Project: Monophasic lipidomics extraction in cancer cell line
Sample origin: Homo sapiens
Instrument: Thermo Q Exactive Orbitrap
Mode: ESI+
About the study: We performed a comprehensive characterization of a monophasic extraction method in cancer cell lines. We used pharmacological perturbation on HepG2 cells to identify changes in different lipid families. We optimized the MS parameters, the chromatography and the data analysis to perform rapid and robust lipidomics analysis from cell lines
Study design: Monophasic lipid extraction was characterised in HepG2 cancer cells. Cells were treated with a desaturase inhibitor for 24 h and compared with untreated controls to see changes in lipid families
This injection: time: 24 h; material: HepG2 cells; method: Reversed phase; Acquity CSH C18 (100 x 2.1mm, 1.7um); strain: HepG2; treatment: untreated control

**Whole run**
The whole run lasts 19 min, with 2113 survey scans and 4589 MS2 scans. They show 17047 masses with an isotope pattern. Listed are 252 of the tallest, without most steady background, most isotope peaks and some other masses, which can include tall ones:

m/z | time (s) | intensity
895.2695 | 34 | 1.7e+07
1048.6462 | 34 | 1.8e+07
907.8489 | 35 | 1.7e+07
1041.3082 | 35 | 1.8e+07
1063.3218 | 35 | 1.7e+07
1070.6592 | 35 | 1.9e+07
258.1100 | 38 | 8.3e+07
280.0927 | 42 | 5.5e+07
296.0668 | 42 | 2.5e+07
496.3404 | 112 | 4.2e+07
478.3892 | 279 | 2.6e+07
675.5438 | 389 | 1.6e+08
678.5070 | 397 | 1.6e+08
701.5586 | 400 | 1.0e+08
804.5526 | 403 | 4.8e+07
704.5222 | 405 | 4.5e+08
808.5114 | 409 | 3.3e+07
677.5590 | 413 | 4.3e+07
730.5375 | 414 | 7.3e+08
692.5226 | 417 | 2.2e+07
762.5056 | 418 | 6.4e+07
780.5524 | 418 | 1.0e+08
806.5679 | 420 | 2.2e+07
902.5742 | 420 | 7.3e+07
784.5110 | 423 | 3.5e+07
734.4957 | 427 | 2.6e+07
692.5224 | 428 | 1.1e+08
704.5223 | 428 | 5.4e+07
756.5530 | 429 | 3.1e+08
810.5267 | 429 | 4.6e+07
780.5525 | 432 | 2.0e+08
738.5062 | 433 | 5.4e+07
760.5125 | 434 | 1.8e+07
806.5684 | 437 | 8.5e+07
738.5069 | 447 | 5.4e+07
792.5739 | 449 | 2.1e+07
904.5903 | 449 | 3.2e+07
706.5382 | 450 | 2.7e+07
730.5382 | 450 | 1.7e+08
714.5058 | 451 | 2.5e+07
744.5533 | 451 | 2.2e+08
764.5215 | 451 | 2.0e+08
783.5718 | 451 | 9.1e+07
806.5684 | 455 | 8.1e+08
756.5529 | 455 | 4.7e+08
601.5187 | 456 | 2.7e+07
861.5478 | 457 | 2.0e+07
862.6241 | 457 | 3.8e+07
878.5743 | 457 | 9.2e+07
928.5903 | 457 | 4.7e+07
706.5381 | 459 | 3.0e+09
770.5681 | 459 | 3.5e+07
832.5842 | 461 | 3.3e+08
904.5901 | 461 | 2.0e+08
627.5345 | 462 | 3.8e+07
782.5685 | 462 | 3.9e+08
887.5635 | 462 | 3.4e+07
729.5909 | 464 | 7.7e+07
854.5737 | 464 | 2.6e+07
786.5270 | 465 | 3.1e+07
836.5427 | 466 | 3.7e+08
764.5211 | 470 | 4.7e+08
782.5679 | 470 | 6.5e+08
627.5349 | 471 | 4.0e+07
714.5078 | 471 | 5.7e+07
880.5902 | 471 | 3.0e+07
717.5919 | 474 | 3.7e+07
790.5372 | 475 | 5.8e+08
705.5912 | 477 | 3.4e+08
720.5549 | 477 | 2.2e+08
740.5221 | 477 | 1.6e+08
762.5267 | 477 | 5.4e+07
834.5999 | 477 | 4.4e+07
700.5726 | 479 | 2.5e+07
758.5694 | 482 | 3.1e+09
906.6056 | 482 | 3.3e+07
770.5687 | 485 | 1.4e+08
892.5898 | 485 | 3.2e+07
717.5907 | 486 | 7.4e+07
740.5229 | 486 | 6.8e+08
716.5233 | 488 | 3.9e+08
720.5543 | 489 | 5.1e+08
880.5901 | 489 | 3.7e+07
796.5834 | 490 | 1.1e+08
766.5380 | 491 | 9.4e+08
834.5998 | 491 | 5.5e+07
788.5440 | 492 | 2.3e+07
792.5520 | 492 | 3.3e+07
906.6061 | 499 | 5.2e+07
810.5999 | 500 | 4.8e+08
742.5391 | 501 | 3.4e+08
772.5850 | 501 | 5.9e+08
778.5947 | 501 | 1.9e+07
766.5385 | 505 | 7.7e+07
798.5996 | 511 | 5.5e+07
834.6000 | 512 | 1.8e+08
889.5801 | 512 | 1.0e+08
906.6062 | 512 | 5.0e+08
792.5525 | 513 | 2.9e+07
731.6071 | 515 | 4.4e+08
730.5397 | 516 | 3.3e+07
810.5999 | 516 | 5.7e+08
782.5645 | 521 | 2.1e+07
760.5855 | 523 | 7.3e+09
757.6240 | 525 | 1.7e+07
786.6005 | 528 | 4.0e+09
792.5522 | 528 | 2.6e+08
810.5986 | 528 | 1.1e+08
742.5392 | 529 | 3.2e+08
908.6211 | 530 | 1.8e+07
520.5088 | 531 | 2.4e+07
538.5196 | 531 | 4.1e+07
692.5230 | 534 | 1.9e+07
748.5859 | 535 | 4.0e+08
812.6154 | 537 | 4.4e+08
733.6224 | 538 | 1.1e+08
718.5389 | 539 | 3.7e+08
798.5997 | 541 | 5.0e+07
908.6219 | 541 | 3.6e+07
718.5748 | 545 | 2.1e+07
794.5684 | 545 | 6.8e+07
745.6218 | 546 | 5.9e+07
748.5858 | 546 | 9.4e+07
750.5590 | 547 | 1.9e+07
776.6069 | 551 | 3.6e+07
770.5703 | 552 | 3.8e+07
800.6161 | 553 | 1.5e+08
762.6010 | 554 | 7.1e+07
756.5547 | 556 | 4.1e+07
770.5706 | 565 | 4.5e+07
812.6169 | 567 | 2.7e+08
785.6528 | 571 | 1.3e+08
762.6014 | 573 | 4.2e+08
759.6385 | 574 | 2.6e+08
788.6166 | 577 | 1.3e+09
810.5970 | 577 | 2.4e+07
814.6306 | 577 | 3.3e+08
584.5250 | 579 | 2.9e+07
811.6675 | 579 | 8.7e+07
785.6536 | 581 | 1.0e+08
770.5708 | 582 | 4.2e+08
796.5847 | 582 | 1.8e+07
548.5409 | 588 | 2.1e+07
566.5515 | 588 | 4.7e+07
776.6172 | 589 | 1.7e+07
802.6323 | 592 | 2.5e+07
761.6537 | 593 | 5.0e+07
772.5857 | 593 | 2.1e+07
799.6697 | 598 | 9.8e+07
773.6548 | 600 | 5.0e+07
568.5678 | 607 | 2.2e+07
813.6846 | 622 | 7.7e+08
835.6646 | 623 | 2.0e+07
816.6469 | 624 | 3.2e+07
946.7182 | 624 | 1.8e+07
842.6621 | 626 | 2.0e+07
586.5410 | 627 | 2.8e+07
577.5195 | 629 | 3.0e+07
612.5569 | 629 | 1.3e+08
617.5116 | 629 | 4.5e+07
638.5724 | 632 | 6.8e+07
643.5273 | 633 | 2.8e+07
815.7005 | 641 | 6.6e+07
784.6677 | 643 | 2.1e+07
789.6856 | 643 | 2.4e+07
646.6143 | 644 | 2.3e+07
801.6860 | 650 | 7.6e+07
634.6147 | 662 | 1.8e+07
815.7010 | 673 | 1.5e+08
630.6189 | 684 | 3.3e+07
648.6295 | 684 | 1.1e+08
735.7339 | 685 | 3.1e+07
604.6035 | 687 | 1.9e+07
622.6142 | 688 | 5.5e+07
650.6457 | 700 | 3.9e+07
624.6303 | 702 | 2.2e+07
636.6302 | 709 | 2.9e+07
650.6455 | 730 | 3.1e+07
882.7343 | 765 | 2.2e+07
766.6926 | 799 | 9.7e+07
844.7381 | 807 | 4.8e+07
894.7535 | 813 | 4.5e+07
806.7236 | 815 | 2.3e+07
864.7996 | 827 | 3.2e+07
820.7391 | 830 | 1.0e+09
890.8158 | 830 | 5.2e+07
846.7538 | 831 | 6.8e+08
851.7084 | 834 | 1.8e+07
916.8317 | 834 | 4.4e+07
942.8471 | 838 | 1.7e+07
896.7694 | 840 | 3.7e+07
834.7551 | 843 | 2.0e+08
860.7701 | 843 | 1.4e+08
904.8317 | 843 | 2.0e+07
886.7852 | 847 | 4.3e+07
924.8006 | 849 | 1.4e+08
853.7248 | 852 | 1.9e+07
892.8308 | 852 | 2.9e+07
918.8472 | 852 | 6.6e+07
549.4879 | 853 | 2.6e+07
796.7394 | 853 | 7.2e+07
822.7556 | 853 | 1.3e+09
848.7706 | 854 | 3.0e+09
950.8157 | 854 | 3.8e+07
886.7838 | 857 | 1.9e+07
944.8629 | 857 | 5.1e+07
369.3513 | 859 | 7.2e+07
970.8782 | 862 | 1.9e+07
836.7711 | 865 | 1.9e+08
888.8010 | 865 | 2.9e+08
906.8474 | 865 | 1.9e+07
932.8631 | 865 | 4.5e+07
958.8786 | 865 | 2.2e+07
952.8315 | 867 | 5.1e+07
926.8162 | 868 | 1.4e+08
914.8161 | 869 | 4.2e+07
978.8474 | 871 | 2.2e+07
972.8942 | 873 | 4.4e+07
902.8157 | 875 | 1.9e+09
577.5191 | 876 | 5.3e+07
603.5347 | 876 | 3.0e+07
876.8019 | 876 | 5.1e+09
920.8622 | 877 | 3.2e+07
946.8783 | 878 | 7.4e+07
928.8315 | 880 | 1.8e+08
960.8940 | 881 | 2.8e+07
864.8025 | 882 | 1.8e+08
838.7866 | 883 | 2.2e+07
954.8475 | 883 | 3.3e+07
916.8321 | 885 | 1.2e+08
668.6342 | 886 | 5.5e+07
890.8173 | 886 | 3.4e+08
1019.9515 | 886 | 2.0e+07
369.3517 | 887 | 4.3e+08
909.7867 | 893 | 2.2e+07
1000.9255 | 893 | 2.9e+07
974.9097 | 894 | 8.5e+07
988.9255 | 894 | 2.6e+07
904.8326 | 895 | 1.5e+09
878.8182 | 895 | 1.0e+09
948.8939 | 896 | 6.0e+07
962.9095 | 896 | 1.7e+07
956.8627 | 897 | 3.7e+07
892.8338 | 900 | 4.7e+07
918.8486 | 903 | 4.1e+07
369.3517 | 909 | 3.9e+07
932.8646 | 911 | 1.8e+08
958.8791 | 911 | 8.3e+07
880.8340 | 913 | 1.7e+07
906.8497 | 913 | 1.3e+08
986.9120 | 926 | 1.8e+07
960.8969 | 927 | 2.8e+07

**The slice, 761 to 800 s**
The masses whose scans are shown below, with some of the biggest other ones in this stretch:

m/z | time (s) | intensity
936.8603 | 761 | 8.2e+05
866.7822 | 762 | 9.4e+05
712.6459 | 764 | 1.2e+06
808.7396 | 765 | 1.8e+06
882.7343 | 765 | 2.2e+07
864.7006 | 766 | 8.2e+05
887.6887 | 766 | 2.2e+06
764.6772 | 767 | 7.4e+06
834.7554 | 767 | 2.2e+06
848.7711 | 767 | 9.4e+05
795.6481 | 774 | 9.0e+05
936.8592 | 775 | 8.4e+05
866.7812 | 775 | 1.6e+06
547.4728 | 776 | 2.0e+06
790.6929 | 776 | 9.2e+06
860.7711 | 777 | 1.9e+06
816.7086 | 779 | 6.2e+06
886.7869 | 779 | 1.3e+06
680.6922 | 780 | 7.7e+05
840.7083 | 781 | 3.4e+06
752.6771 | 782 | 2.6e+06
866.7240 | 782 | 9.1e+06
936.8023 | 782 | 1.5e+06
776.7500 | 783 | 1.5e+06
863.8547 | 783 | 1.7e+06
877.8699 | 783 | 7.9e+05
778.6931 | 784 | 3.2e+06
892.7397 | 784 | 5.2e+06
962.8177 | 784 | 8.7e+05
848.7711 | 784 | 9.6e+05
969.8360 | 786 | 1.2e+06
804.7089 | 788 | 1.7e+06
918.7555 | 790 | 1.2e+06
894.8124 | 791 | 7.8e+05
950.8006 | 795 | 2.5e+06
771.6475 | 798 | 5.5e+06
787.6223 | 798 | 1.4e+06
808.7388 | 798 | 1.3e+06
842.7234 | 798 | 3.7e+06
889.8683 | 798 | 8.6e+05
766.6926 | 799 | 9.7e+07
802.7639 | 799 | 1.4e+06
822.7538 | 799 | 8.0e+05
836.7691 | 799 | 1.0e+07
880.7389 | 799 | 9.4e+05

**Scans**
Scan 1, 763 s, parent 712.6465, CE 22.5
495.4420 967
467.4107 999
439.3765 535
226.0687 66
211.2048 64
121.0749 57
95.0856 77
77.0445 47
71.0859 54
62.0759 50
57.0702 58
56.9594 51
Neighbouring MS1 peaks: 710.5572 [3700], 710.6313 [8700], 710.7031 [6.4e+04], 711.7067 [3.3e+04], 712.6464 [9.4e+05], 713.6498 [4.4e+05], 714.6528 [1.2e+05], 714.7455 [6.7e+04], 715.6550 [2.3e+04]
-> Level 3: TG 40:0 | C43H82O6 | [M+NH4]+. Sum composition; the individual chains are not resolved.
Annotated peaks:
57.0702 C4H9+
71.0859 C5H11+
95.0856 C7H11+
211.2048 C14H27O+
439.3765 C27H51O4+
467.4107 C29H55O4+
495.4420 C31H59O4+

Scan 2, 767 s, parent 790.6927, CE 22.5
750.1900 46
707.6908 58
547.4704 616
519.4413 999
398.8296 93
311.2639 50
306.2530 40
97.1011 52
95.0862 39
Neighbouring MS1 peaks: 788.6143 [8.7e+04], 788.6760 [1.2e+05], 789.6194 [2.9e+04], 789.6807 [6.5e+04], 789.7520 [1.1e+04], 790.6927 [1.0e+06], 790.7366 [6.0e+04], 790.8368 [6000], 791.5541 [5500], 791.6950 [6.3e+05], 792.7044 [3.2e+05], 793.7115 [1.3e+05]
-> [M+NH4]+ of TG 46:3, C49H88O6 (rule-based lipid annotation).
Annotated peaks:
97.1011 C7H13+
519.4413 C33H59O4+
547.4704 C35H63O4+
707.6908 C46H91O4+ (loss of C3HNO2)

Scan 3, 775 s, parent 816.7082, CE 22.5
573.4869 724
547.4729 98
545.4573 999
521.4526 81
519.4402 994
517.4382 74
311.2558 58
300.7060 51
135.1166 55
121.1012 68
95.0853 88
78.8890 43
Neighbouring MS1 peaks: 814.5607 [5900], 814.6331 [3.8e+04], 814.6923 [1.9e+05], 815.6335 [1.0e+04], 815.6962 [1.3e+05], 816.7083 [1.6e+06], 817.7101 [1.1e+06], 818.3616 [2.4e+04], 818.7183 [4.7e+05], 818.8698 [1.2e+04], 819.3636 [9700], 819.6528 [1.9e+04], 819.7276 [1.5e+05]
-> Lipid: TG 48:4 (C51H90O6, [M+NH4]+).
Annotated peaks:
95.0853 C7H11+
121.1012 C9H13+
135.1166 C10H15+
519.4402 C33H59O4+
545.4573 C35H61O4+
547.4729 C35H63O4+
573.4869 C37H65O4+

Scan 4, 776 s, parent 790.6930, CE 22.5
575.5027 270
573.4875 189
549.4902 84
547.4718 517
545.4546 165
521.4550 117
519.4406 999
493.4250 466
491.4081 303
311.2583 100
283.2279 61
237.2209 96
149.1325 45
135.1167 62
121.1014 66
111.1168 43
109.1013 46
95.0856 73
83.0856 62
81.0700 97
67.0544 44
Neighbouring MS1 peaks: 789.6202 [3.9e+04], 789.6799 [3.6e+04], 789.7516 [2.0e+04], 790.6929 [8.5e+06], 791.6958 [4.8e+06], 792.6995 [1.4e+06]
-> Level 3: TG 46:3 | C49H88O6 | [M+NH4]+.
Annotated peaks:
67.0544 C5H7+
81.0700 C6H9+
83.0856 C6H11+
95.0856 C7H11+
109.1013 C8H13+
111.1168 C8H15+
121.1014 C9H13+
135.1167 C10H15+
149.1325 C11H17+
237.2209 C16H29O+
283.2279 C17H31O3+
311.2583 C19H35O3+
491.4081 C31H55O4+
493.4250 C31H57O4+
519.4406 C33H59O4+
521.4550 C33H61O4+
545.4546 C35H61O4+
547.4718 C35H63O4+
549.4902 C35H65O4+
573.4875 C37H65O4+
575.5027 C37H67O4+

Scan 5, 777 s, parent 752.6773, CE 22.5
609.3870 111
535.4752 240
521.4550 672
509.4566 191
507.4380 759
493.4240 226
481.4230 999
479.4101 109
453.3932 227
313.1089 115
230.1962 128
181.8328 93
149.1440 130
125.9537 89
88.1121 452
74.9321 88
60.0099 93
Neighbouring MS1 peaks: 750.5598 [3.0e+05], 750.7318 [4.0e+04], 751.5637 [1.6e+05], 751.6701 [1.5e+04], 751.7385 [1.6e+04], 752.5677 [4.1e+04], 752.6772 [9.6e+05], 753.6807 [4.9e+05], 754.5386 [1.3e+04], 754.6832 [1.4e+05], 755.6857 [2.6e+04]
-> Composition C46H90NO6+; not identified further. (p = 1.00). Likely class: Glycerolipids.
Annotated peaks:
453.3932 C28H53O4+
479.4101 C30H55O4+
481.4230 C30H57O4+
493.4240 C31H57O4+
507.4380 C32H59O4+
509.4566 C32H61O4+
521.4550 C33H61O4+
535.4752 C34H63O4+

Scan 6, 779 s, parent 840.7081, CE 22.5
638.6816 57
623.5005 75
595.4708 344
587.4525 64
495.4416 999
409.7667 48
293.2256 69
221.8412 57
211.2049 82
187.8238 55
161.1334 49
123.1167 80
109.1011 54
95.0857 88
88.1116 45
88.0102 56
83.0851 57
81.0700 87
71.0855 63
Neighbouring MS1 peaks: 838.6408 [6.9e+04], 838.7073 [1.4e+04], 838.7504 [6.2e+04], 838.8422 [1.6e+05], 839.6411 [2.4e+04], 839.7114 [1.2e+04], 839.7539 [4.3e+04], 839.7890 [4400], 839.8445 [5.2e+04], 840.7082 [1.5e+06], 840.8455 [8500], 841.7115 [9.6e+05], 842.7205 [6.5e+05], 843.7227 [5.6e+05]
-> Level 3: TG 50:6 | C53H90O6 | [M+NH4]+. Only the total of carbons and double bonds is known.
Annotated peaks:
71.0855 C5H11+
81.0700 C6H9+
83.0851 C6H11+
88.1116 C5H14N+
95.0857 C7H11+
109.1011 C8H13+
123.1167 C9H15+
161.1334 C12H17+
211.2049 C14H27O+
293.2256 C22H29+
495.4416 C31H59O4+
595.4708 C39H63O4+
623.5005 C41H67O4+
638.6816 C42H88NO2+

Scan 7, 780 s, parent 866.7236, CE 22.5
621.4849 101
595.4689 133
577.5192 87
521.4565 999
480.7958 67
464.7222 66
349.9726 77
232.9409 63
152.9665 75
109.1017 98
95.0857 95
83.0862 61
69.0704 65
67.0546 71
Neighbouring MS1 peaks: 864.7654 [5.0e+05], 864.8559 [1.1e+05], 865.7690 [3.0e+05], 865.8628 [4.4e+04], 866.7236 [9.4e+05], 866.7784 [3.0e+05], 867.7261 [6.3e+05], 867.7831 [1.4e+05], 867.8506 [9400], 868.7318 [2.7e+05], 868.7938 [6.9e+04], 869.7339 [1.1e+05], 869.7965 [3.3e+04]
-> triacylglycerol; TG 52:7; C55H92O6; [M+NH4]+.
Annotated peaks:
67.0546 C5H7+
69.0704 C5H9+
83.0862 C6H11+
95.0857 C7H11+
109.1017 C8H13+
521.4565 C33H61O4+
577.5192 C37H69O4+
595.4689 C39H63O4+
621.4849 C41H65O4+

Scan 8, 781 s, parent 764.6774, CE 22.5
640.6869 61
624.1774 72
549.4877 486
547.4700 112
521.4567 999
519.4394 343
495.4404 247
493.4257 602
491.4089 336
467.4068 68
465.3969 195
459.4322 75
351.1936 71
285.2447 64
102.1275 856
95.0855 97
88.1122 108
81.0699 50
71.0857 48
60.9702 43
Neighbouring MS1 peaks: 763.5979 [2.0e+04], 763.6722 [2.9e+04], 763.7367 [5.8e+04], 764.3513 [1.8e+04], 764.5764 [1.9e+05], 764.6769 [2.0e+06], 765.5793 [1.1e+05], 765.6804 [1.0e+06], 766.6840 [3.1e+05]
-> Composition C47H90NO6+; not identified further. (p = 1.00). Likely class: Glycerolipids.
Annotated peaks:
71.0857 C5H11+
81.0699 C6H9+
95.0855 C7H11+
467.4068 C29H55O4+
491.4089 C31H55O4+
493.4257 C31H57O4+
495.4404 C31H59O4+
519.4394 C33H59O4+
521.4567 C33H61O4+
547.4700 C35H63O4+
549.4877 C35H65O4+

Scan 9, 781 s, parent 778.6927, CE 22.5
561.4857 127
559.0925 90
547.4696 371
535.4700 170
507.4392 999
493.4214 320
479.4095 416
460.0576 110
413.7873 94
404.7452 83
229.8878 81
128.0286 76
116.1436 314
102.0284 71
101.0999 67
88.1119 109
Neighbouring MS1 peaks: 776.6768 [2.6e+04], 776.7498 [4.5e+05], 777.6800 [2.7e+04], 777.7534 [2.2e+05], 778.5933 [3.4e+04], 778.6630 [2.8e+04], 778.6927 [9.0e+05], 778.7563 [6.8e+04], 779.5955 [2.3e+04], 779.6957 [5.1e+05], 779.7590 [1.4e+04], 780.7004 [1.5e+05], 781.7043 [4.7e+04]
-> Composition C48H92NO6+; not identified further. (p = 0.99). Likely class: Glycerolipids.
Annotated peaks:
479.4095 C30H55O4+
507.4392 C32H59O4+
535.4700 C34H63O4+
547.4696 C35H63O4+
561.4857 C36H65O4+

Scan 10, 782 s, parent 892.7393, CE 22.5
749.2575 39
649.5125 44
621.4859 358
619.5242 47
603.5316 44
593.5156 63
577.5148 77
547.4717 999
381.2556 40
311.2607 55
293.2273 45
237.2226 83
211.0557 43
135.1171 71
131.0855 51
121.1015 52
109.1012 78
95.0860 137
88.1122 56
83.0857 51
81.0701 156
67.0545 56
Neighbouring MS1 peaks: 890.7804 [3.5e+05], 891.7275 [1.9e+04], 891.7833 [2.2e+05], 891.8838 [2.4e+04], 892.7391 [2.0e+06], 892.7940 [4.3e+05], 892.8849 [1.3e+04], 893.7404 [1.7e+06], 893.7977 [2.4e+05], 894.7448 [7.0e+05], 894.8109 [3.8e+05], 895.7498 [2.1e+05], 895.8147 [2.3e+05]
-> [M+NH4]+ of TG 54:8, C57H94O6 (rule-based lipid annotation). Only the total of carbons and double bonds is known.
Annotated peaks:
67.0545 C5H7+
81.0701 C6H9+
83.0857 C6H11+
88.1122 C5H14N+
95.0860 C7H11+
109.1012 C8H13+
121.1015 C9H13+
131.0855 C10H11+
135.1171 C10H15+
237.2226 C16H29O+
293.2273 C22H29+
381.2556 C29H33+
547.4717 C35H63O4+
593.5156 C37H69O5+
603.5316 C39H71O4+
621.4859 C41H65O4+

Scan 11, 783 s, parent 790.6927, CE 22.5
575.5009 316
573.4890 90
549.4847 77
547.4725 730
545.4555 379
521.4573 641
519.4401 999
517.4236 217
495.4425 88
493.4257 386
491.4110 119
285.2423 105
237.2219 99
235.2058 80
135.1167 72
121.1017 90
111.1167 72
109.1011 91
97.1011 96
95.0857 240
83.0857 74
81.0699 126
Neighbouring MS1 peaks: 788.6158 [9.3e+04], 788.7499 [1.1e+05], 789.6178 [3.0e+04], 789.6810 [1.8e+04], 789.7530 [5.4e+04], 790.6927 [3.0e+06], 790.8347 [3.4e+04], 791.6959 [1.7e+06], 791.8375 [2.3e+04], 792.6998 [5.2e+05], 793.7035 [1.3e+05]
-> triacylglycerol; TG 46:3; C49H88O6; [M+NH4]+. Only the total of carbons and double bonds is known.
Annotated peaks:
81.0699 C6H9+
83.0857 C6H11+
95.0857 C7H11+
97.1011 C7H13+
109.1011 C8H13+
111.1167 C8H15+
121.1017 C9H13+
135.1167 C10H15+
235.2058 C16H27O+
237.2219 C16H29O+
285.2423 C17H33O3+
491.4110 C31H55O4+
493.4257 C31H57O4+
495.4425 C31H59O4+
517.4236 C33H57O4+
519.4401 C33H59O4+
521.4573 C33H61O4+
545.4555 C35H61O4+
547.4725 C35H63O4+
549.4847 C35H65O4+
573.4890 C37H65O4+
575.5009 C37H67O4+

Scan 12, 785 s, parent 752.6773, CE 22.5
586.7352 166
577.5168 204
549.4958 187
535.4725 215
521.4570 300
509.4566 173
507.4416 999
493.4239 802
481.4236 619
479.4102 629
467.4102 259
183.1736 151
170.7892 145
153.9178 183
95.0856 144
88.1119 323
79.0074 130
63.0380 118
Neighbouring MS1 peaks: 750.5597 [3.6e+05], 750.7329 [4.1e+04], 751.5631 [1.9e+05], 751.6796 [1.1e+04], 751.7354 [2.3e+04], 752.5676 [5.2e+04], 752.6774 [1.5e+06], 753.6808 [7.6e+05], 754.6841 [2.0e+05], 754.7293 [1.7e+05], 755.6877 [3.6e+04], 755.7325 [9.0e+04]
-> Composition C46H90NO6+; not identified further. (p = 1.00). Likely class: Glycerolipids.
Annotated peaks:
95.0856 C7H11+
183.1736 C12H23O+
467.4102 C29H55O4+
479.4102 C30H55O4+
481.4236 C30H57O4+
493.4239 C31H57O4+
507.4416 C32H59O4+
509.4566 C32H61O4+
521.4570 C33H61O4+
535.4725 C34H63O4+
577.5168 C37H69O4+

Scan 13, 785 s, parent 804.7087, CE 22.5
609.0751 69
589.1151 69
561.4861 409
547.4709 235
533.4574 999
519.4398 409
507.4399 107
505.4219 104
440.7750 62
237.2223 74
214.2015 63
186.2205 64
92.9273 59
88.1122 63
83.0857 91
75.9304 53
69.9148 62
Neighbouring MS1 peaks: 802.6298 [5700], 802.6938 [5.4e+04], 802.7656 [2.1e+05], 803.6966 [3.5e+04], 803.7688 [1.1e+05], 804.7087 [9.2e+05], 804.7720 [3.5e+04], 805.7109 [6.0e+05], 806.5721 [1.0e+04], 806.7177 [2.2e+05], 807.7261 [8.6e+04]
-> Lipid: TG 47:3 (C50H90O6, [M+NH4]+).
Annotated peaks:
83.0857 C6H11+
88.1122 C5H14N+
186.2205 C12H28N+
237.2223 C16H29O+
507.4399 C32H59O4+
519.4398 C33H59O4+
533.4574 C34H61O4+
547.4709 C35H63O4+
561.4861 C36H65O4+

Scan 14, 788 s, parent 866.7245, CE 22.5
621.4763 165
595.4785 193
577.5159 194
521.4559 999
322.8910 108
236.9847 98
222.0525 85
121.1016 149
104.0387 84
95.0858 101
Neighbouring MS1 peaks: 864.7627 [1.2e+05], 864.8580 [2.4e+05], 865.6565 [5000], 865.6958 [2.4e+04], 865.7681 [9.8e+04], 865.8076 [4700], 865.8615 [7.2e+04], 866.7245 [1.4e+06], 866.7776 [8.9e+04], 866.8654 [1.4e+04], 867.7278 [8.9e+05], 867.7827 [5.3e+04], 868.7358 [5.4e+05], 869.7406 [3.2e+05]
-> Likely formula C55H92O6 ([M+NH4]+, ion C55H96NO6+). (p = 0.94). Likely class: Glycerolipids.
Annotated peaks:
95.0858 C7H11+
121.1016 C9H13+
521.4559 C33H61O4+
577.5159 C37H69O4+
595.4785 C35H65NO6+•
621.4763 C40H63NO4+•

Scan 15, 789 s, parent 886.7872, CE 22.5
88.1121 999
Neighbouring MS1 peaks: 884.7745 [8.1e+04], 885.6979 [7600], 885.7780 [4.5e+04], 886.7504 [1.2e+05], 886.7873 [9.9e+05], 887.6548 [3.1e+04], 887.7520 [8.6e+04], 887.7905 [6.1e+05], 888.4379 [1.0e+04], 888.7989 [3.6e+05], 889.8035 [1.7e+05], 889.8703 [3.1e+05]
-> Composition C56H104NO6+; not identified further. (p = 0.90)

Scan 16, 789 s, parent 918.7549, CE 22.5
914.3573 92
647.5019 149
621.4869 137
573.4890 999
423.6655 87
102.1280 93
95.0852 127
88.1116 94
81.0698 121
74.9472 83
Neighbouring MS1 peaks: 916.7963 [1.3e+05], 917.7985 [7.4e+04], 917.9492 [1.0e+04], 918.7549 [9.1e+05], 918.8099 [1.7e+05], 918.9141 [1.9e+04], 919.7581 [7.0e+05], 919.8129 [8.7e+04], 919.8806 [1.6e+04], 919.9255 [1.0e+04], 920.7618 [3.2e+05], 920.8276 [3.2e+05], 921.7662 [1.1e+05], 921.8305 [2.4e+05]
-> triacylglycerol; TG 56:9; C59H96O6; [M+NH4]+.
Annotated peaks:
81.0698 C6H9+
88.1116 C5H14N+
95.0852 C7H11+
102.1280 C6H16N+
573.4890 C37H65O4+
621.4869 C41H65O4+
647.5019 C43H67O4+

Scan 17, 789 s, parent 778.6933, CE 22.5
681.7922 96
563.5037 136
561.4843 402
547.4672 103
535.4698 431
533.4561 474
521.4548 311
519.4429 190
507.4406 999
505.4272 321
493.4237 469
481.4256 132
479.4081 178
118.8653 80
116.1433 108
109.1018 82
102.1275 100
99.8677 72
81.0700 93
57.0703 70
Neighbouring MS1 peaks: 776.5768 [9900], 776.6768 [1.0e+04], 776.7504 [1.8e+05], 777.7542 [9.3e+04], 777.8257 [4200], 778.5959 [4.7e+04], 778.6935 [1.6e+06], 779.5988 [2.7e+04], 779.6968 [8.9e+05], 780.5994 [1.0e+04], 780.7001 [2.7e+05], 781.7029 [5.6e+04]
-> Composition C48H92NO6+; not identified further. (p = 0.98). Likely class: Glycerolipids.
Annotated peaks:
57.0703 C4H9+
81.0700 C6H9+
109.1018 C8H13+
479.4081 C30H55O4+
481.4256 C30H57O4+
493.4237 C31H57O4+
505.4272 C32H57O4+
507.4406 C32H59O4+
519.4429 C33H59O4+
521.4548 C33H61O4+
533.4561 C34H61O4+
535.4698 C34H63O4+
561.4843 C36H65O4+
563.5037 C36H67O4+

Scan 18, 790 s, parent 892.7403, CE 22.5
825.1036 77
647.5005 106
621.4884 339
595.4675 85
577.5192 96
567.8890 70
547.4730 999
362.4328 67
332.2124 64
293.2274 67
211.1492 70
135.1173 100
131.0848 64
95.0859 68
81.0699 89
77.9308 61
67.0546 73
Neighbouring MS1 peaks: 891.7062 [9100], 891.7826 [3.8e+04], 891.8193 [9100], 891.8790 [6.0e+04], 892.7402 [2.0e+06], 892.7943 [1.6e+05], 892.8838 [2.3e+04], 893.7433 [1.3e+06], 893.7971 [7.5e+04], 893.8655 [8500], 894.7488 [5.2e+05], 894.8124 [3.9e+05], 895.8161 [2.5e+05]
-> [M+NH4]+ of TG 54:8, C57H94O6 (rule-based lipid annotation).
Annotated peaks:
67.0546 C5H7+
81.0699 C6H9+
95.0859 C7H11+
131.0848 C10H11+
135.1173 C10H15+
211.1492 C16H19+
293.2274 C22H29+
547.4730 C35H63O4+
577.5192 C37H69O4+
621.4884 C41H65O4+
647.5005 C43H67O4+

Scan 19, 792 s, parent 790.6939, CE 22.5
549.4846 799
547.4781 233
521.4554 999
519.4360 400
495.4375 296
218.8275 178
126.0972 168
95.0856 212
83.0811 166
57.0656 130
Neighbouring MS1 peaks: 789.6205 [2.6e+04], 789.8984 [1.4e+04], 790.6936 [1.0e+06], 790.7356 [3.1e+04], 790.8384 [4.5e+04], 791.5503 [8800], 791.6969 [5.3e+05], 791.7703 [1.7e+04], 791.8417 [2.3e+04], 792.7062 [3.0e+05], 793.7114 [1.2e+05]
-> Composition C49H92NO6+; not identified further. (p = 0.97). Likely class: Glycerolipids.
Annotated peaks:
95.0856 C7H11+
521.4554 C33H61O4+
549.4846 C35H65O4+

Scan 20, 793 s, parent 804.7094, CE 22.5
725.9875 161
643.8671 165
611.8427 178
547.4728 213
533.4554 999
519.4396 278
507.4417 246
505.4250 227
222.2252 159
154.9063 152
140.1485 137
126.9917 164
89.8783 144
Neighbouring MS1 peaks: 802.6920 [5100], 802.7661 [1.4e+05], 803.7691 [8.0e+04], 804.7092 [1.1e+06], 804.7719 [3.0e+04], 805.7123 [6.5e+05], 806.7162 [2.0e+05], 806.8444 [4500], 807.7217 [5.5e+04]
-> Level 3: TG 47:3 | C50H90O6 | [M+NH4]+.
Annotated peaks:
505.4250 C32H57O4+
507.4417 C32H59O4+
519.4396 C33H59O4+
533.4554 C34H61O4+
547.4728 C35H63O4+

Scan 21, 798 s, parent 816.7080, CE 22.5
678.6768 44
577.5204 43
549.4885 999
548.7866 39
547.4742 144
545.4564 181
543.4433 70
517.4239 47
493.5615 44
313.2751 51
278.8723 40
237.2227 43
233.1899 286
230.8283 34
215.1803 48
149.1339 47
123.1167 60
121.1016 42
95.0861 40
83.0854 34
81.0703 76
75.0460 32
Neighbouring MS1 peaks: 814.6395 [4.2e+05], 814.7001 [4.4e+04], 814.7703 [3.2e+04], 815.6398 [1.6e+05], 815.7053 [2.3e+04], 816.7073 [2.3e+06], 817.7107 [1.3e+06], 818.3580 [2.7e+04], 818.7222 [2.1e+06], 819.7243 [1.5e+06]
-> Likely formula C51H90O6 ([M+NH4]+, ion C51H94NO6+). (p = 0.96). Likely class: Glycerolipids.
Annotated peaks:
81.0703 C6H9+
121.1016 C9H13+
123.1167 C9H15+
215.1803 C16H23+
233.1899 C16H25O+
237.2227 C16H29O+
313.2751 C19H37O3+
517.4239 C33H57O4+
543.4433 C35H59O4+
545.4564 C35H61O4+
547.4742 C35H63O4+
549.4885 C35H65O4+
577.5204 C37H69O4+
678.6768 C44H88NO3+

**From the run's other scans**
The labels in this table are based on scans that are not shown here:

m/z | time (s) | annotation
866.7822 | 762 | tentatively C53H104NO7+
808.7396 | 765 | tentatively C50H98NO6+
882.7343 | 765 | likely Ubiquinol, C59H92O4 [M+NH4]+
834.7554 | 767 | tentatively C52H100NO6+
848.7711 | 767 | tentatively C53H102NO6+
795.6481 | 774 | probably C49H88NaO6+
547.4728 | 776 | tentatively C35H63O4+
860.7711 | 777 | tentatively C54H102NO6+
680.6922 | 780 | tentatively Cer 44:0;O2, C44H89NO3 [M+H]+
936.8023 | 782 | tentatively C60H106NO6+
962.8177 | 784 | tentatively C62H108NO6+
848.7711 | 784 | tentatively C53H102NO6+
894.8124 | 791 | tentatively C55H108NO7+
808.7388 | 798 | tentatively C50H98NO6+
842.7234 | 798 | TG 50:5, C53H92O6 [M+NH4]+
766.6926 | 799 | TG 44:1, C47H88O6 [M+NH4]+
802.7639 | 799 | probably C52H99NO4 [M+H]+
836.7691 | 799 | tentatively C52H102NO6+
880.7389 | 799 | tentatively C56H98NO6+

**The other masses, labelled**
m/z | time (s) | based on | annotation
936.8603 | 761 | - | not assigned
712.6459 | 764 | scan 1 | TG 40:0, C43H82O6 [M+NH4]+
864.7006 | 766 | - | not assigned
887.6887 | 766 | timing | probably [M+Na]+ of the molecule that gives 882.7343 (likely Ubiquinol)
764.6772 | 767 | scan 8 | C47H90NO6+
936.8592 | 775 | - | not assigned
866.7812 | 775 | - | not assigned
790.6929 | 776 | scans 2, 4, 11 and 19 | TG 46:3, C49H88O6 [M+NH4]+
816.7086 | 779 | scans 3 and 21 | TG 48:4, C51H90O6 [M+NH4]+
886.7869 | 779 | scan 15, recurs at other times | C56H104NO6+ (perhaps background, or a peak's tail)
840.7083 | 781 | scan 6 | TG 50:6, C53H90O6 [M+NH4]+
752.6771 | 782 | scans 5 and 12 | C46H90NO6+
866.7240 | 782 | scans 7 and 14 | TG 52:7, C55H92O6 [M+NH4]+
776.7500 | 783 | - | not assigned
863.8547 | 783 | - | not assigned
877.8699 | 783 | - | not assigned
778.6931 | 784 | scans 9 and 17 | C48H92NO6+
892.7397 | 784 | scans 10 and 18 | TG 54:8, C57H94O6 [M+NH4]+
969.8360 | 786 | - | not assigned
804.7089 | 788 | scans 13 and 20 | TG 47:3, C50H90O6 [M+NH4]+
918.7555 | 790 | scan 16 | TG 56:9, C59H96O6 [M+NH4]+
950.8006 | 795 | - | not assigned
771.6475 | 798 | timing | probably [M+Na]+ of the molecule that gives 766.6926 (TG 44:1)
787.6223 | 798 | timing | probably [M+K]+ of the molecule that gives 766.6926 (TG 44:1)
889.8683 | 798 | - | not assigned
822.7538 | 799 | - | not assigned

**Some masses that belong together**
- At 765 s, 2 masses probably come from one molecule, likely Ubiquinol (C59H92O4): 882.7343 [M+NH4]+ and 887.6887 [M+Na]+.
- At 799 s, 3 masses probably come from one molecule, TG 44:1 (C47H88O6): 766.6926 [M+NH4]+, 771.6475 [M+Na]+ and 787.6223 [M+K]+.